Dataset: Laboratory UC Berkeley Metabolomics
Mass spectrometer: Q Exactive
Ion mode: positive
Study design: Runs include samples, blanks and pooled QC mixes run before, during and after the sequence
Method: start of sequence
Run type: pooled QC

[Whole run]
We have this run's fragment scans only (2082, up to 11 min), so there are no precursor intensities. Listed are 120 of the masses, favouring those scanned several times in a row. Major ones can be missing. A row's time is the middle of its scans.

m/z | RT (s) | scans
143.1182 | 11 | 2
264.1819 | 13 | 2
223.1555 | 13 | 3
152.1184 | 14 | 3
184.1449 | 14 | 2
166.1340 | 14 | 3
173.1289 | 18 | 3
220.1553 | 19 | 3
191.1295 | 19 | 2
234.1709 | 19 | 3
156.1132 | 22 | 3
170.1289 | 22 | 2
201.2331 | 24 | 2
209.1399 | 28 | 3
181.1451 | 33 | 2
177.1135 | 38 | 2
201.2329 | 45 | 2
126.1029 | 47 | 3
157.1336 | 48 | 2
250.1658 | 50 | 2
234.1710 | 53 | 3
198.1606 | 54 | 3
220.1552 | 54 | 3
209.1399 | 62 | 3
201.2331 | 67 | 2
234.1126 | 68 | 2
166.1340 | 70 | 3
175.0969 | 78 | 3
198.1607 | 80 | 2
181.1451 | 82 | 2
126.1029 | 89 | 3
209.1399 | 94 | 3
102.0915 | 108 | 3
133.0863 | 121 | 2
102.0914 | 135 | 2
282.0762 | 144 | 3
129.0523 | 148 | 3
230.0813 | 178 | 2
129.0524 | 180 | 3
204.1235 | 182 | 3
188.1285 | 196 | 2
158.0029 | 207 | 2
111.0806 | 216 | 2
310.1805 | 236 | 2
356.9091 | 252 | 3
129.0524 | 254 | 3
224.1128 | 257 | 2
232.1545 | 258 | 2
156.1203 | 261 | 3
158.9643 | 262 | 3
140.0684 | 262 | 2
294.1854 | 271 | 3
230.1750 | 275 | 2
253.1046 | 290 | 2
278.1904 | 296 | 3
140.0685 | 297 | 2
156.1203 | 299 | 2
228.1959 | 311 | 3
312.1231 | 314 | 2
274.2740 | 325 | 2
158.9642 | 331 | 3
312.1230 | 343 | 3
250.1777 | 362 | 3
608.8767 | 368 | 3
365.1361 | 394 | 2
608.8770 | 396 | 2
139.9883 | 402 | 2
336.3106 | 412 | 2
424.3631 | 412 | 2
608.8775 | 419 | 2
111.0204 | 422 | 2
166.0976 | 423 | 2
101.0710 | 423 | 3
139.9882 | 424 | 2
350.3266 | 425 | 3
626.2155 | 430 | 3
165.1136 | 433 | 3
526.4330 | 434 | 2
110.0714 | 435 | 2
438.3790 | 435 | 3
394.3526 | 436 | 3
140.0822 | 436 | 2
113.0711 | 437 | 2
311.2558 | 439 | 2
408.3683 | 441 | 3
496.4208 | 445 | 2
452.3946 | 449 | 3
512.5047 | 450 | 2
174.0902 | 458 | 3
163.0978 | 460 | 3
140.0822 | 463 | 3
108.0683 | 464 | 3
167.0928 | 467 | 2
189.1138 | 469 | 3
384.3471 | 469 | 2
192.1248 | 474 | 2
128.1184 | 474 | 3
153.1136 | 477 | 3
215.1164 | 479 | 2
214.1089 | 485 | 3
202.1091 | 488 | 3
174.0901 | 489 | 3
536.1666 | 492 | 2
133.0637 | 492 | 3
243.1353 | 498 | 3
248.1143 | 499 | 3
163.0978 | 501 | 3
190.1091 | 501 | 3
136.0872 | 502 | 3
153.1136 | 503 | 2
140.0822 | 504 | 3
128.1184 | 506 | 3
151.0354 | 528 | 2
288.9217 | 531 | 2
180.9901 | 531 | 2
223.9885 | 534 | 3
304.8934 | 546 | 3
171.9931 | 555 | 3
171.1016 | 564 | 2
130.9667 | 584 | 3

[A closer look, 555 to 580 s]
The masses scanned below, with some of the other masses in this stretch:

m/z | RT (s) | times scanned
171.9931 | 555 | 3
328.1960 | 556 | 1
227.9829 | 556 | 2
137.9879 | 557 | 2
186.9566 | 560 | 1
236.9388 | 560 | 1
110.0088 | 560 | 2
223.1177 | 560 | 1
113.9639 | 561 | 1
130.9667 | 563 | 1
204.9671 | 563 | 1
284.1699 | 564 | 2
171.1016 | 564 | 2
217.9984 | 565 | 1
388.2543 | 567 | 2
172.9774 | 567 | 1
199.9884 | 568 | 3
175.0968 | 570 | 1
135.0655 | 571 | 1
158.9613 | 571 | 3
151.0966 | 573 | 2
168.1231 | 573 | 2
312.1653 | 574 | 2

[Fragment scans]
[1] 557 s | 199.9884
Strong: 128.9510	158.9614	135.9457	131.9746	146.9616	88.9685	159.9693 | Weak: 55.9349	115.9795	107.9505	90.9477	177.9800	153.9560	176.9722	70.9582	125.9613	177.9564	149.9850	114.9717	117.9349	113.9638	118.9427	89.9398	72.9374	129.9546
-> Reads as inorganic or metal-containing ion. Estimated probability 0.80.

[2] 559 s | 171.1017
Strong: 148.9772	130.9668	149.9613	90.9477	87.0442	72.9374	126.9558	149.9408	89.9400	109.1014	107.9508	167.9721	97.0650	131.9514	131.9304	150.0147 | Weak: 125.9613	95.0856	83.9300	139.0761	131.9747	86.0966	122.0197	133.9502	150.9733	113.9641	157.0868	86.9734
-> Losses from the precursor: CH4O to 139.0761. By mass alone: 139.0761 C8H11O2+, 109.1014 C8H13+, 97.0650 C6H9O+, 95.0856 C7H11+, 87.0442 C4H7O2+.

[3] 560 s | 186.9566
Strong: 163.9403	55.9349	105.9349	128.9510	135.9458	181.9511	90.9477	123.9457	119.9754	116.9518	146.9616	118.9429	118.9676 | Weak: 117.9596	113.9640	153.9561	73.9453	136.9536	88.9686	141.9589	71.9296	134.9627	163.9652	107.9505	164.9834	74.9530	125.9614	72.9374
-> Reads as inorganic or metal-containing ion. Estimated probability 0.80.

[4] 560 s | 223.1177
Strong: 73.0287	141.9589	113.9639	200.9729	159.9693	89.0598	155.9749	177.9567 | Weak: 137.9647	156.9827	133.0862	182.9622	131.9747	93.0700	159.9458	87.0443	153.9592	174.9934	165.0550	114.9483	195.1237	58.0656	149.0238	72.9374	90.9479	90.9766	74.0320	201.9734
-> Likely 2-[2-[2-(2-hydroxyethoxy)ethoxy]ethoxy]ethyl formate, O=COCCOCCOCCOCCO (C9H18O6, [M+H]+). Some main peaks are unassigned, so the spectrum may be mixed.

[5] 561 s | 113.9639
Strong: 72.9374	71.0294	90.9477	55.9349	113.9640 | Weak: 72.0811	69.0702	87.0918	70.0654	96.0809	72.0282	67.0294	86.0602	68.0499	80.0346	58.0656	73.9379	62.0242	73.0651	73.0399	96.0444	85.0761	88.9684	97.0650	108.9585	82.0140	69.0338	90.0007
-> Probably not a sample metabolite as such: iron adduct ion, FeC2H4NO+. Estimated probability 0.97.

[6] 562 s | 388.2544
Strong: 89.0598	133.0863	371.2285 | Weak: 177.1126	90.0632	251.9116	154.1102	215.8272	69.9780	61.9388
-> Likely Octaethylene glycol, OCCOCCOCCOCCOCCOCCOCCOCCO (C16H34O9, [M+NH4]+). Estimated probability 0.89. Likely class: Organooxygen compounds.
Structure candidates for C16H34O9 [M+NH4]+, most likely first:
  89% Octaethylene glycol, OCCOCCOCCOCCOCCOCCOCCOCCO
  11% not listed
Assigned peaks:
  371.2285 C16H35O9+
  177.1126 C8H17O4+ (piece *CCOCCOCCOCCO)
  133.0863 C6H13O3+ (piece *CCOCCOCCO)
  89.0598 C4H9O2+ (piece *CCOCCO)

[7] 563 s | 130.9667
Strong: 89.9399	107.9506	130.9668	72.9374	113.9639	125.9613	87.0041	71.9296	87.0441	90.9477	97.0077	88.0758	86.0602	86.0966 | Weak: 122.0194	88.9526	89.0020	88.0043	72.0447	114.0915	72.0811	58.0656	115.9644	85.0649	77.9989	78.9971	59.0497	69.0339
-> Probably not a sample metabolite as such: iron adduct ion, FeC2H5NO2+. Estimated probability 0.97.

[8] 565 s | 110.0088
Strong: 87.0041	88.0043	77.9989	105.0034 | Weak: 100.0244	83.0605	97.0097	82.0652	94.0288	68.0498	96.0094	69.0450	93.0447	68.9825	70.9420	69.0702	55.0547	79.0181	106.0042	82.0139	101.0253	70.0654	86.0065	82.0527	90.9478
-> Probably not a sample metabolite as such: magnesium adduct ion, MgC3H4NO2+. Estimated probability 0.94.

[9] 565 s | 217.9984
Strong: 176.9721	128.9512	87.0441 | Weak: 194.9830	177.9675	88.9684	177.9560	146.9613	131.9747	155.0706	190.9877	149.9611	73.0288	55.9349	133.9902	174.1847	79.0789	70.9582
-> Reads as inorganic or metal-containing ion. Estimated probability 0.80.

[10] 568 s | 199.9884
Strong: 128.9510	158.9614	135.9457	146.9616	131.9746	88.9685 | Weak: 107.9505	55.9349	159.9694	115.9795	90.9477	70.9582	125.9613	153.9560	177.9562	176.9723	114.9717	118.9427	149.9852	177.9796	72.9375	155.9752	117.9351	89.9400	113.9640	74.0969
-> Reads as inorganic or metal-containing ion. Estimated probability 0.80.

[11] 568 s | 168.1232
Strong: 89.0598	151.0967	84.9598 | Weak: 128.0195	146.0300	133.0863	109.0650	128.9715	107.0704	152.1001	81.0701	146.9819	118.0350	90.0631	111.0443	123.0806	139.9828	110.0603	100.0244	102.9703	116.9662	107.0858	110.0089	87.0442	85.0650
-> Tentatively Triethylene glycol, OCCOCCOCCO or a related isomer (C6H14O4, [M+NH4]+). Estimated probability 0.52. Likely class: Organooxygen compounds.
Structure candidates for C6H14O4 [M+NH4]+, most likely first:
  47% Triethylene glycol, OCCOCCOCCO
  53% not listed
Assigned peaks:
  151.0967 C6H15O4+
  133.0863 C6H13O3+
  107.0704 C4H11O3+
  89.0598 C4H9O2+

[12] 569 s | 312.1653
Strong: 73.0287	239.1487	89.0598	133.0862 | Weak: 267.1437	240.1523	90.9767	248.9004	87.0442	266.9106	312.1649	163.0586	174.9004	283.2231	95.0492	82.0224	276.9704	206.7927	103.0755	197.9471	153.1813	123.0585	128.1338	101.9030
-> C12H26NO8+; most likely C12H22O8 as [M+NH4]+. No structure assigned. Estimated probability 0.72. Likely class: Carboxylic acids and derivatives.
Structure candidates for C12H22O8 [M+NH4]+, most likely first:
  18% O=COCCOCCOCCOCCOCCOC=O (in silico)
  82% not listed
Assigned peaks:
  312.1649 C12H26NO8+ (precursor)
  267.1437 C11H23O7+
  239.1487 C10H23O6+
  133.0862 C6H13O3+
  103.0755 C5H11O2+
  95.0492 C6H7O+
  89.0598 C4H9O2+
  87.0442 C4H7O2+
  73.0287 C3H5O2+

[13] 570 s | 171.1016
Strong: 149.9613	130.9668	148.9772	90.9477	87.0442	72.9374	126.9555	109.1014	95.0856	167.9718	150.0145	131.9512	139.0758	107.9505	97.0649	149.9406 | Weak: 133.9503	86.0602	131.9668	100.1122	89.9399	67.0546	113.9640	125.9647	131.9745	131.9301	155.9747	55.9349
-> Tentative composition C9H15O3+. The call may need more than this one scan. Some main peaks are unassigned, so the spectrum may be mixed.

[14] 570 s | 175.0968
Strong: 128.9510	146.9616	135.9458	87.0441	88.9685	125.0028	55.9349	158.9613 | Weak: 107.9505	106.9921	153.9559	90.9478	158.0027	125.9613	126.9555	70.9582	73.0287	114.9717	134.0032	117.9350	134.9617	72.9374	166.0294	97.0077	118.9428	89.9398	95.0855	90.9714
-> Tentative composition C8H15O4+. The call may need more than this one scan. Some main peaks are unassigned, so the spectrum may be mixed.

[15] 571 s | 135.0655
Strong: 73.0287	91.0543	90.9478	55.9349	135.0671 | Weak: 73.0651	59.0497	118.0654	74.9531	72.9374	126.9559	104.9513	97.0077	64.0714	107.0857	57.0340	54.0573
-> C5H11O4+; most likely C5H10O4 as [M+H]+. No structure assigned. Estimated probability 0.87.
Assigned peaks:
  73.0651 C4H9O+
  73.0287 C3H5O2+
  59.0497 C3H7O+

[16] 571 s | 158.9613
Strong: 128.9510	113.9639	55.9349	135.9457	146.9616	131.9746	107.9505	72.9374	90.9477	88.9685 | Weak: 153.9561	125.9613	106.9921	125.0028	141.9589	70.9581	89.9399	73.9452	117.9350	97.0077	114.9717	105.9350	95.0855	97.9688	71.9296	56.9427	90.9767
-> Reads as salt cluster ion. Estimated probability 0.80.

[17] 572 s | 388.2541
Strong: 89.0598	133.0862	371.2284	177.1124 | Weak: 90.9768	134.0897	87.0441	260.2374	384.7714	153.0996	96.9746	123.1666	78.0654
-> Likely Octaethylene glycol, OCCOCCOCCOCCOCCOCCOCCOCCO (C16H34O9, [M+NH4]+). Estimated probability 0.89. Likely class: Organooxygen compounds.
Structure candidates for C16H34O9 [M+NH4]+, most likely first:
  89% Octaethylene glycol, OCCOCCOCCOCCOCCOCCOCCOCCO
  11% not listed
Assigned peaks:
  371.2284 C16H35O9+
  177.1124 C8H17O4+ (piece *CCOCCOCCOCCO)
  133.0862 C6H13O3+ (piece *CCOCCOCCO)
  89.0598 C4H9O2+ (piece *CCOCCO)
  87.0441 C4H7O2+

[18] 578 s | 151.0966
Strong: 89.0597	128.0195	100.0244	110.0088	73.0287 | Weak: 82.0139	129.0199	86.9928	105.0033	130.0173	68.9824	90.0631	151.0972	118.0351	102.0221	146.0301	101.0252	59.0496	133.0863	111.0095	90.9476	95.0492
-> Tentatively Triethylene glycol, OCCOCCOCCO or a related isomer (C6H14O4, [M+H]+). Some main peaks are unassigned, so the spectrum may be mixed.

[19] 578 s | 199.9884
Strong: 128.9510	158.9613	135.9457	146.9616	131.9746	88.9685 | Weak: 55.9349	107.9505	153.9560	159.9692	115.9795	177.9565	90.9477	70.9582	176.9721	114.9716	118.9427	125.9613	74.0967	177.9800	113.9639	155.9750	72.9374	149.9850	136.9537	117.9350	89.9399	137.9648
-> Reads as inorganic or metal-containing ion. Estimated probability 0.80.

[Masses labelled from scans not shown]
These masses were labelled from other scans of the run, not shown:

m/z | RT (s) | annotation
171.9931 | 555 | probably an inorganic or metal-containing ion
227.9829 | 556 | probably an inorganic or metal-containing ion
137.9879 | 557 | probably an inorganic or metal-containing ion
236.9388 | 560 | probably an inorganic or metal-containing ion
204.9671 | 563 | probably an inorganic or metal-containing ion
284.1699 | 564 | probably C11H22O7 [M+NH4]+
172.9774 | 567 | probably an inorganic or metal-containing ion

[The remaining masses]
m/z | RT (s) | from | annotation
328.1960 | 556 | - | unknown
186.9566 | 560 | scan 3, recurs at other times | probably an inorganic or metal-containing ion (perhaps background, or a peak's tail)
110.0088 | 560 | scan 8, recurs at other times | probably a magnesium adduct ion (perhaps background, or a peak's tail)
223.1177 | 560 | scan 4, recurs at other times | likely 2-[2-[2-(2-hydroxyethoxy)ethoxy]ethoxy]ethyl formate, C9H18O6 [M+H]+ (the spectrum may be mixed), usually a lab contaminant (perhaps background, or a peak's tail)
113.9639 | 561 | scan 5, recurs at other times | probably an iron adduct ion (perhaps background, or a peak's tail)
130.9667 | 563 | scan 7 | probably an iron adduct ion
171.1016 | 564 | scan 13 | tentatively C9H15O3+ (the spectrum may be mixed)
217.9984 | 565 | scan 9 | probably an inorganic or metal-containing ion
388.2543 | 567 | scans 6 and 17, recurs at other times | likely Octaethylene glycol, C16H34O9 [M+NH4]+, usually a lab contaminant (perhaps background, or a peak's tail)
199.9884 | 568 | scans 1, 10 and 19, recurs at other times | probably an inorganic or metal-containing ion (perhaps background, or a peak's tail)
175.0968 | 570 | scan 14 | tentatively C8H15O4+ (the spectrum may be mixed)
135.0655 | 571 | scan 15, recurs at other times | probably C5H10O4 [M+H]+ (perhaps background, or a peak's tail)
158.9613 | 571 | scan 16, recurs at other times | probably a salt cluster ion (perhaps background, or a peak's tail)
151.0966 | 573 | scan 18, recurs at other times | tentatively Triethylene glycol or an isomer, C6H14O4 [M+H]+ (the spectrum may be mixed), usually a lab contaminant (perhaps background, or a peak's tail)
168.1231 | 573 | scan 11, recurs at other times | tentatively Triethylene glycol or an isomer, C6H14O4 [M+NH4]+, usually a lab contaminant (perhaps background, or a peak's tail)
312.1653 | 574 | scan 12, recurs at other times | probably C12H22O8 [M+NH4]+ (perhaps background, or a peak's tail)